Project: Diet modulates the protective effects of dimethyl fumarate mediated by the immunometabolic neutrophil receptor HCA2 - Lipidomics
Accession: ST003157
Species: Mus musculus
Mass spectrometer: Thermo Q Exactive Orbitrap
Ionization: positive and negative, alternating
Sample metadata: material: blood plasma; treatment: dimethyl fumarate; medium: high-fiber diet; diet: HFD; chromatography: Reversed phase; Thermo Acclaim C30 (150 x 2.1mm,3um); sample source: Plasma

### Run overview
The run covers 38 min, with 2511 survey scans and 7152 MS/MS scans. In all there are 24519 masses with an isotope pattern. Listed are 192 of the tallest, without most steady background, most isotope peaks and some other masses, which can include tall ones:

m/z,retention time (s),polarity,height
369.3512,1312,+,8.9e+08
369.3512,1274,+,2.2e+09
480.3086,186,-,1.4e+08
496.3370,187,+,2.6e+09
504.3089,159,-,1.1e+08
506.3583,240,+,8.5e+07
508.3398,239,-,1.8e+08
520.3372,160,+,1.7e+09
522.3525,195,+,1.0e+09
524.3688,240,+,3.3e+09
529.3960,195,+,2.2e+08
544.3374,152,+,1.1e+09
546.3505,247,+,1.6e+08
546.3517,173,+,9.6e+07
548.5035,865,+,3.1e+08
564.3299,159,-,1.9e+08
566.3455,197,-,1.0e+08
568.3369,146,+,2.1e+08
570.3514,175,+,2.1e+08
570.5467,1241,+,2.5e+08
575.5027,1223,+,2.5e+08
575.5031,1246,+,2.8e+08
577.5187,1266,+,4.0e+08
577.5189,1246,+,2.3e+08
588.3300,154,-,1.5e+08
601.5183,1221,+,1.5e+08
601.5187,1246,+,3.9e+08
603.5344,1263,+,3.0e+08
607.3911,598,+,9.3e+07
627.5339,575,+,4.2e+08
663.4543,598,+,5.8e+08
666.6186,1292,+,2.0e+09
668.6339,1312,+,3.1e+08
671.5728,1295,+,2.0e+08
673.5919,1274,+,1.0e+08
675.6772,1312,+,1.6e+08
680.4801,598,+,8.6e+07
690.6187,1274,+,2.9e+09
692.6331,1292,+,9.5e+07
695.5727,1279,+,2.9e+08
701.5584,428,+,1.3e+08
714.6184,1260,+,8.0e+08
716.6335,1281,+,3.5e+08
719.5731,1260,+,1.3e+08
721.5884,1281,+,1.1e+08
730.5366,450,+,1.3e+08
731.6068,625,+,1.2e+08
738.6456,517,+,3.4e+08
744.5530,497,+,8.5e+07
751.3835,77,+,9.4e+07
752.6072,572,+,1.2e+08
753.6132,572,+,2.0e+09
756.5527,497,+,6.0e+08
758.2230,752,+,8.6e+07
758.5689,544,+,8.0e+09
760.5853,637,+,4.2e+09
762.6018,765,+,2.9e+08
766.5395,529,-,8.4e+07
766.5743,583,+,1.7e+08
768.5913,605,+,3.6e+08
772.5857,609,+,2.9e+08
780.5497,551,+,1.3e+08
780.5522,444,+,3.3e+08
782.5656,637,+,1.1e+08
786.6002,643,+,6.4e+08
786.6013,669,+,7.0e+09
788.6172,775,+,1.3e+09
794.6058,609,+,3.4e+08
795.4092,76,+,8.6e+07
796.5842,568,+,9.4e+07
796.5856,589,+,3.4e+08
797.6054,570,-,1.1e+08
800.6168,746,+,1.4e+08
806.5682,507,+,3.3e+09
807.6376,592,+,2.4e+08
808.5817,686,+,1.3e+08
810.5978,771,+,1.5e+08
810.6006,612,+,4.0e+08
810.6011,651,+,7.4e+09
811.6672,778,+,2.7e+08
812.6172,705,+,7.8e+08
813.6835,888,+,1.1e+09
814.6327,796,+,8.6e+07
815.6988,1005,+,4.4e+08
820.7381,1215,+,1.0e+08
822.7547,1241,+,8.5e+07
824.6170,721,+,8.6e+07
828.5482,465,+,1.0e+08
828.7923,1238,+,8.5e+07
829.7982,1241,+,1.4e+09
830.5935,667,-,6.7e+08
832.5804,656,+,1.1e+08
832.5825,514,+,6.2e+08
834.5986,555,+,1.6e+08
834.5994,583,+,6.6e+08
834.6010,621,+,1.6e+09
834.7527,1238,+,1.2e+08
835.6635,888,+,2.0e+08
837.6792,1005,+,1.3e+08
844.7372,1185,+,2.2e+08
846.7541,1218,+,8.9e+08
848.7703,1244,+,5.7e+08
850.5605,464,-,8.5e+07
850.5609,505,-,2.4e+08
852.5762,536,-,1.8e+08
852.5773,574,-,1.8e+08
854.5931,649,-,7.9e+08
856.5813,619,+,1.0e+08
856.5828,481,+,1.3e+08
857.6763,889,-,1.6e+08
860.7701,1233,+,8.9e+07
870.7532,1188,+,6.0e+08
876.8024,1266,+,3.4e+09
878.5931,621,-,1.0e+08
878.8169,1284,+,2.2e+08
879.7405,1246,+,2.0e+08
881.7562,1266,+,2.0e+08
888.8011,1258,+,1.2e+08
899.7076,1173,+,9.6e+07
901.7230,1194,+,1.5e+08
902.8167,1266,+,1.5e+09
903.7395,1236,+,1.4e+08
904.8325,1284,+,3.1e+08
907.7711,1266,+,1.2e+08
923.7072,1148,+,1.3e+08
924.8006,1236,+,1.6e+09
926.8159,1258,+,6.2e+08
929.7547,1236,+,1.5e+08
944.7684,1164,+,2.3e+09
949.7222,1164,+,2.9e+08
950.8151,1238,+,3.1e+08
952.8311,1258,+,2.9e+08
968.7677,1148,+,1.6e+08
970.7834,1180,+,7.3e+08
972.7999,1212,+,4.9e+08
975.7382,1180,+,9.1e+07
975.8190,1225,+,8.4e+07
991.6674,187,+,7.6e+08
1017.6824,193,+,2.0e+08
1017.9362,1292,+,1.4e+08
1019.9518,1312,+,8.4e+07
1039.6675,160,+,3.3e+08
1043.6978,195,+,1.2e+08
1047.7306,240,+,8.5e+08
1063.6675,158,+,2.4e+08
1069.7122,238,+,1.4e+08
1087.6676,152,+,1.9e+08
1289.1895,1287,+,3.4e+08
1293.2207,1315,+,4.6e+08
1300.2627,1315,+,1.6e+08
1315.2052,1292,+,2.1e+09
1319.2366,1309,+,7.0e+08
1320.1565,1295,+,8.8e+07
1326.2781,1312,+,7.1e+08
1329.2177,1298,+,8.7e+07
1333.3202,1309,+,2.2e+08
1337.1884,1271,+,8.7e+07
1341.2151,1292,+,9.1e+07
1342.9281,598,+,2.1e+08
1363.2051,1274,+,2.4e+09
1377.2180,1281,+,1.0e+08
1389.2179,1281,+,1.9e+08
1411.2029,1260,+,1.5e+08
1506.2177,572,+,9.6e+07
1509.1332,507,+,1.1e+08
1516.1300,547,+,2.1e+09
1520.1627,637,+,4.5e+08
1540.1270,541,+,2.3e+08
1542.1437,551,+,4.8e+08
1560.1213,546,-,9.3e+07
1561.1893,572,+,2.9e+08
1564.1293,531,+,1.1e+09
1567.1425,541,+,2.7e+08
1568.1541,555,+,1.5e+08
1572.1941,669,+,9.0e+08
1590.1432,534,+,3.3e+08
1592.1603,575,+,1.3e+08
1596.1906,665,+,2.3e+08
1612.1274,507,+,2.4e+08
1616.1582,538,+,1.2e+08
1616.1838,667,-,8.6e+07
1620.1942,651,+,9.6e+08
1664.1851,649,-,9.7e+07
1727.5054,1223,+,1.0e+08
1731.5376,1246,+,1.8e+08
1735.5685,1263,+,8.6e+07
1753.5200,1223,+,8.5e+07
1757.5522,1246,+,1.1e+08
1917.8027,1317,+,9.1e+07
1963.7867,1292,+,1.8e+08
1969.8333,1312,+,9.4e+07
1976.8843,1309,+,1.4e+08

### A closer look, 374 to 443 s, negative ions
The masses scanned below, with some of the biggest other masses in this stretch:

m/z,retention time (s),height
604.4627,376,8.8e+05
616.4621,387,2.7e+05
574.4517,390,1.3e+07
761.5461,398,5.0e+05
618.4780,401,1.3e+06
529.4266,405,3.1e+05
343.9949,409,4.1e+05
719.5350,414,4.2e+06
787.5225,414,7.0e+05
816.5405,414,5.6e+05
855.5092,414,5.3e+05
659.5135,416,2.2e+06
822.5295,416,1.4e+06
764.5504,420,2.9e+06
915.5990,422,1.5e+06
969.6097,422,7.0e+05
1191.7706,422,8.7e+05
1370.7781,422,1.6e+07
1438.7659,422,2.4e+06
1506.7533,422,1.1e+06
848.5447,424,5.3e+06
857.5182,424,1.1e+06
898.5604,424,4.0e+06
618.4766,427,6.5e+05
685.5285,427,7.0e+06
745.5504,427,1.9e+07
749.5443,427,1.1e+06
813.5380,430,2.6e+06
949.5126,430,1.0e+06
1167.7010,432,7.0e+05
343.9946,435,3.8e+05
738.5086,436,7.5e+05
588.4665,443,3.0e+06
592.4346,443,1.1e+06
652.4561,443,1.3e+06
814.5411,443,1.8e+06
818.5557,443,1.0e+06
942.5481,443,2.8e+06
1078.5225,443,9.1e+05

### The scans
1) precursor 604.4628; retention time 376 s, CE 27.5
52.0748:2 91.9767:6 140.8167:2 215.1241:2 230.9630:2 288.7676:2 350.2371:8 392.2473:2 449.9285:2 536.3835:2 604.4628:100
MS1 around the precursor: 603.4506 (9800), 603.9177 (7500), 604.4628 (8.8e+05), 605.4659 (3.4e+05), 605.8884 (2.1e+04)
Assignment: Tentative formulas, best first: C36H62NO6- 0.08.

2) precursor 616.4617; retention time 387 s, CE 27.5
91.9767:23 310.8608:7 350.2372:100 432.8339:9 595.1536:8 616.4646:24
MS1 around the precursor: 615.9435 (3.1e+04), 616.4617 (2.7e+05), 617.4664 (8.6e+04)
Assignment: Tentative composition C34H66NO6S-. (p = 0.50).
Annotated peaks:
350.2372 C17H36NO4S-
616.4646 precursor
Possible structures for C34H67NO6S [M-H]- (probability):
Flavocristamide A, CC(C)CCCCCCCCCC=CC(O)C(CS(=O)(=O)O)NC(=O)CC(O)CCCCCCCCCCCC(C)C (0.24)
CC(C)CCCCCCCC=CCCC(O)CC(=O)NC(CS(=O)(=O)O)C(O)CCCCCCCCCCCC(C)C (0.03)
none of these (0.73)

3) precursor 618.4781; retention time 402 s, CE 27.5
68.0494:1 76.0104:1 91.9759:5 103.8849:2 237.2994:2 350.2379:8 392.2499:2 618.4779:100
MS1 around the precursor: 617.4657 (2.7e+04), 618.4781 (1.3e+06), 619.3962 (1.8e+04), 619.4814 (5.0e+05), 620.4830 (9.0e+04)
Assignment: Ion C34H68NO6S-, likely [M-H]- of C34H69NO6S; structure open. (p = 0.77).
Annotated peaks:
350.2379 C17H36NO4S-
392.2499 C19H38NO5S-
618.4779 precursor
Possible structures for C34H69NO6S [M-H]- (probability):
Sulfobacin A, CC(C)CCCCCCCCCCCC(O)CC(=O)NC(CS(=O)(=O)O)C(O)CCCCCCCCCCCC(C)C (0.48)
none of these (0.52)

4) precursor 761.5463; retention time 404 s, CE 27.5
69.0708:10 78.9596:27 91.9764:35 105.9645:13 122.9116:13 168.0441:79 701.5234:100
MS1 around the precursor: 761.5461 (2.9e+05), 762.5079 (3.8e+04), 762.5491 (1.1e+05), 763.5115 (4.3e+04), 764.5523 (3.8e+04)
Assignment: Ion C40H78N2O9P-, likely [M+HCOO]- of C39H77N2O7P; structure open. (p = 0.94).
Annotated peaks:
69.0708 C5H9-
78.9596 O3P-
168.0441 C4H11NO4P-
701.5234 C38H74N2O7P-

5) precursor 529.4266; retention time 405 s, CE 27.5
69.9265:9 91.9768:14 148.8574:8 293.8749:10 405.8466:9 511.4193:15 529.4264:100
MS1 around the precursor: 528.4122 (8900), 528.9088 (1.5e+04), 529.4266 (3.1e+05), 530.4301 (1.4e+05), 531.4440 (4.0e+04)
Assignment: Tentative composition C34H57O4-.

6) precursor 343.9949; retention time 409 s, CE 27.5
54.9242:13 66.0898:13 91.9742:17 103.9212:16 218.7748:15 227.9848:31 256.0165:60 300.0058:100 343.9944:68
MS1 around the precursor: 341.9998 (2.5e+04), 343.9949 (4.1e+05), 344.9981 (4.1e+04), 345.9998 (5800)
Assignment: Neutral losses: CO2 to 300.0058. Tentative formulas, best first: C8H12NO10P2- 0.35.

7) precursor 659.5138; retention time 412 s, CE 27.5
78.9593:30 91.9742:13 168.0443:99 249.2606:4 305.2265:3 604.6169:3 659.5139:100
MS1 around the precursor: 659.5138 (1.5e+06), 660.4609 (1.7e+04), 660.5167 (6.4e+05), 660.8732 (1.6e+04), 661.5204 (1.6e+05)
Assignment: Ion C36H72N2O6P-, likely [M-H]- of C36H73N2O6P; structure open. (p = 0.98).
Annotated peaks:
78.9593 O3P-
168.0443 C4H11NO4P-
659.5139 precursor

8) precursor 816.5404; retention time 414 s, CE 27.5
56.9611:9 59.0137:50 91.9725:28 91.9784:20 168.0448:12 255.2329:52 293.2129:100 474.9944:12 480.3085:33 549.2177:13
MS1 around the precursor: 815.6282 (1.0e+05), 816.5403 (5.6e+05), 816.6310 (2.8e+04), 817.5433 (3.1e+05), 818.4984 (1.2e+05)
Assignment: Likely the lipid PC 34:3;O (C42H78NO9P, [M+HCOO]-). (p = 0.72).
Annotated peaks:
59.0137 C2H3O2-
255.2329 C16H31O2-
293.2129 C18H29O3-
480.3085 C23H47NO7P-

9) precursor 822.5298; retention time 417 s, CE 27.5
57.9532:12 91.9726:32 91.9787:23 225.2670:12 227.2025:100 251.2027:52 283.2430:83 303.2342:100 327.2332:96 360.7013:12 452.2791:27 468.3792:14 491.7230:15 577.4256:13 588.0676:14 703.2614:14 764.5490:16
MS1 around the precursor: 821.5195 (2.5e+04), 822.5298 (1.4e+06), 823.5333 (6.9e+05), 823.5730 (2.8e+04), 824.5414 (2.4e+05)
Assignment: Ion C45H77NO10P-, likely [M+HCOO]- of C44H76NO8P; structure open. (p = 0.89).
Annotated peaks:
227.2025 C14H27O2-
251.2027 C16H27O2-
283.2430 C21H31-
303.2342 C20H31O2-

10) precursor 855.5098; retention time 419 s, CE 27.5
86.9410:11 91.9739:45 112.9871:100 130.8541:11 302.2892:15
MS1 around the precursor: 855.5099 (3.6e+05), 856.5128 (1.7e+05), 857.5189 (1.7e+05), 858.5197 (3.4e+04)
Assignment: Likely the lipid PI 36:5 (C45H77O13P, [M-H]-). This scan alone may not settle the call. (p = 0.75).
Annotated peaks:
112.9871 C4HO4-

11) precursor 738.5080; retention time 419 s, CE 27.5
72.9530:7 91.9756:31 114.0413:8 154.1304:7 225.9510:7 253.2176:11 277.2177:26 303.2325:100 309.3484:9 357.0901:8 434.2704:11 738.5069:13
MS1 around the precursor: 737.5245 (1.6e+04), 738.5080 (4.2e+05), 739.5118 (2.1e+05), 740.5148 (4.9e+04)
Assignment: A weak lead: PE 36:4, C41H74NO8P, [M-H]-. (p = 0.67).
Annotated peaks:
253.2176 C16H29O2-
277.2177 C18H29O2-
303.2325 C20H31O2-
357.0901 C19H18O5P-
434.2704 C21H41NO6P-
738.5069 precursor

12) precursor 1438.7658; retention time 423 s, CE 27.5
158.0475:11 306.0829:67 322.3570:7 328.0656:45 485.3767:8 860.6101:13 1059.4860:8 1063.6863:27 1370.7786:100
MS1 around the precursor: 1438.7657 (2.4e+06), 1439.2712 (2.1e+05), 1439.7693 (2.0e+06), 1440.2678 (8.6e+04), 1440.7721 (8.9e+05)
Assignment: Tentatively CCCCCCCCCCCCCC=CC(O)C(COC1OC(CO)C(OC2OC(CO)C(OC3OC(CO)C(O)C(O)C3NC(C)=O)C(OC3(C(=O)O)CC(O)C(NC(=O)CO)C(C(O)C(O)CO)O3)C2O)C(O)C1O)NC(=O)CCCCCCCCCCCCCCC or a related isomer (C65H117N3O27, [M-H+HCOONa]-). This ion alone may not settle the call. (p = 0.52).
Annotated peaks:
158.0475 C6H8NO4-

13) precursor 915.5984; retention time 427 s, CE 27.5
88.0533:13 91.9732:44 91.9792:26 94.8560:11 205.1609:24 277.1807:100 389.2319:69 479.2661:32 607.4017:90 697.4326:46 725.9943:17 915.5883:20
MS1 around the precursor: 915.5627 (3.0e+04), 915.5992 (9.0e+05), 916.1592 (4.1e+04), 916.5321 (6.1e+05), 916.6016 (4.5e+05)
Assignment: Tentatively CC(C)(C)c1cc(CCC(=O)OCC(CO)(COC(=O)CCc2cc(C(C)(C)C)c(O)c(C(C)(C)C)c2)COC(=O)CCc2cc(C(C)(C)C)c(O)c(C(C)(C)C)c2)cc(C(C)(C)C)c1O or a related isomer (C56H84O10, [M-H]-). (p = 0.52). Likely class: Benzene and substituted derivatives.
Annotated peaks:
205.1609 C14H21O-
277.1807 C17H25O3-
479.2661 C26H39O8-
607.4017 C38H55O6-
697.4326 C41H61O9-
Possible structures for C56H84O10 [M-H]- (probability):
CC(C)(C)c1cc(CCC(=O)OCC(CO)(COC(=O)CCc2cc(C(C)(C)C)c(O)c(C(C)(C)C)c2)COC(=O)CCc2cc(C(C)(C)C)c(O)c(C(C)(C)C)c2)cc(C(C)(C)C)c1O (0.36)
none of these (0.64)

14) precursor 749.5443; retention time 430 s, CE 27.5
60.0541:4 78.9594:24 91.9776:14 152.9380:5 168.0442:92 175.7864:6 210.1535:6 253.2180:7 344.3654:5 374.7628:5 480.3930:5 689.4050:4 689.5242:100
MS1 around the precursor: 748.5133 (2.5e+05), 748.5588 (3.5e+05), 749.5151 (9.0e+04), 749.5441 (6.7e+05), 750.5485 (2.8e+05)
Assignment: Likely the lipid SM 33:1;O3 (C38H77N2O7P, [M+HCOO]-). (p = 0.83).
Annotated peaks:
78.9594 O3P-
168.0442 C4H11NO4P-
253.2180 C16H29O2-
689.5242 C37H74N2O7P-

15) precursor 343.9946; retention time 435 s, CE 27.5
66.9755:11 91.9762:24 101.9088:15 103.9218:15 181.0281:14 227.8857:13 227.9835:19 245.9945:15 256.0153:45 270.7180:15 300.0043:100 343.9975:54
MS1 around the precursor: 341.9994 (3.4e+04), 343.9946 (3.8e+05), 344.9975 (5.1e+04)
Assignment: Neutral losses: CO2 to 300.0043. Tentative formulas, best first: C8H12NO10P2- 0.73. The first would be C8H13NO10P2 as [M-H]-. Assuming C8H12NO10P2-: assigned ions: 300.0043 C7H12NO8P2-, 256.0153 C6H12NO6P2-, 245.9945 C4H10NO7P2-, 227.9835 C4H8NO6P2-, 181.0281 C5H10O5P-.

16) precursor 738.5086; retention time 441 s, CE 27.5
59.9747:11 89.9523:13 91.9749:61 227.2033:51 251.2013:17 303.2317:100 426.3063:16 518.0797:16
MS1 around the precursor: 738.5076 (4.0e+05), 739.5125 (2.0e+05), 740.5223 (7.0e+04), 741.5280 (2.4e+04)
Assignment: Ion C41H73NO8P-, likely [M-H]- of C41H74NO8P; structure open. (p = 0.96).
Annotated peaks:
227.2033 C14H27O2-
251.2013 C16H27O2-
303.2317 C20H31O2-
Possible structures for C41H74NO8P [M-H]- (probability):
CCC=CCC=CCC=CCC=CCCCCCCC(=O)OC(COC(=O)CCCCCCCCCCCCC)COP(=O)(O)OCCN(C)C (0.26)
CCC=CCC=CCC=CCC=CCCCCCCC(=O)OCC(COP(=O)(O)OCCN(C)C)OC(=O)CCCCCCCCCCCCC (0.20)
none of these (0.54)

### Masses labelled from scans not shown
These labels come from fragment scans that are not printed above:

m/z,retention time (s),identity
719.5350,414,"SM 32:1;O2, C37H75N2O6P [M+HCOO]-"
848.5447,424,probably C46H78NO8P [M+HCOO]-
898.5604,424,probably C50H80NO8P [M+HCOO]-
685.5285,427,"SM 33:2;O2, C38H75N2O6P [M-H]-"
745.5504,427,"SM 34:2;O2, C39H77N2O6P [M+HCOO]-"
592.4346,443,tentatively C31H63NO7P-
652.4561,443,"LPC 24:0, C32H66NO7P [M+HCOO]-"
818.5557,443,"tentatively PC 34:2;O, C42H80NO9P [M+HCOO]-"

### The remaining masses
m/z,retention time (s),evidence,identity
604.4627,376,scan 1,unlabelled
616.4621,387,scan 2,tentatively C34H66NO6S-
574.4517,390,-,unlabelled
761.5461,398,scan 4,probably C39H77N2O7P [M+HCOO]-
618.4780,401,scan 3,probably C34H69NO6S [M-H]-
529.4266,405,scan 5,tentatively C34H57O4-
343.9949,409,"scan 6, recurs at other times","unlabelled (perhaps background, or a peak's tail)"
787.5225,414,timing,probably [M+HCOO+HCOONa]- of the molecule that gives 719.5350 (SM 32:1;O2)
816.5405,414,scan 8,"likely PC 34:3;O, C42H78NO9P [M+HCOO]-"
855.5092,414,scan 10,"likely PI 36:5, C45H77O13P [M-H]-"
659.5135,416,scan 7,probably C36H73N2O6P [M-H]-
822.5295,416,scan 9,probably C44H76NO8P [M+HCOO]-
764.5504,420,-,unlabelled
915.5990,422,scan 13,"tentatively CC(C)(C)c1cc(CCC(=O)OCC(CO)(COC(=O)CCc2cc(C(C)(C)C)c(O)c(C(C)(C)C)c2)COC(=O)CCc2cc(C(C)(C)C)c(O)c(C(C)(C)C)c2)cc(C(C)(C)C)c1O or an isomer, C56H84O10 [M-H]-, usually a lab contaminant"
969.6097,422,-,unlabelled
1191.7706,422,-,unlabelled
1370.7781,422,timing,probably [M-H]- of the molecule that gives 1438.7659 (C65H117N3O27)
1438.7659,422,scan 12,"tentatively CCCCCCCCCCCCCC=CC(O)C(COC1OC(CO)C(OC2OC(CO)C(OC3OC(CO)C(O)C(O)C3NC(C)=O)C(OC3(C(=O)O)CC(O)C(NC(=O)CO)C(C(O)C(O)CO)O3)C2O)C(O)C1O)NC(=O)CCCCCCCCCCCCCCC or an isomer, C65H117N3O27 [M-H+HCOONa]-"
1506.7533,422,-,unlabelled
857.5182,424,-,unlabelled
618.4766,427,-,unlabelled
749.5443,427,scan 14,"likely SM 33:1;O3, C38H77N2O7P [M+HCOO]-"
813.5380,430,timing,probably [M+HCOO+HCOONa]- of the molecule that gives 745.5504 (SM 34:2;O2)
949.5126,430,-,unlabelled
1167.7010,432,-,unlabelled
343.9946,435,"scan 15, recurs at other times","unlabelled (perhaps background, or a peak's tail)"
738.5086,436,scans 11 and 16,"tentatively PE 36:4, C41H74NO8P [M-H]-"
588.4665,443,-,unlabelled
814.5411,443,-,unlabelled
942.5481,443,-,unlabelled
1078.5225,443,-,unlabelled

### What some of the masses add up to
- At 414 s, 2 masses probably come from one molecule, SM 32:1;O2 (C37H75N2O6P): 719.5350 [M+HCOO]- and 787.5225 [M+HCOO+HCOONa]-.
- At 422 s, 2 masses probably come from one molecule, tentatively CCCCCCCCCCCCCC=CC(O)C(COC1OC(CO)C(OC2OC(CO)C(OC3OC(CO)C(O)C(O)C3NC(C)=O)C(OC3(C(=O)O)CC(O)C(NC(=O)CO)C(C(O)C(O)CO)O3)C2O)C(O)C1O)NC(=O)CCCCCCCCCCCCCCC or an isomer (C65H117N3O27): 1438.7659 [M-H+HCOONa]- and 1370.7781 [M-H]-.
- At 427 s, 2 masses probably come from one molecule, SM 34:2;O2 (C39H77N2O6P): 745.5504 [M+HCOO]- and 813.5380 [M+HCOO+HCOONa]-.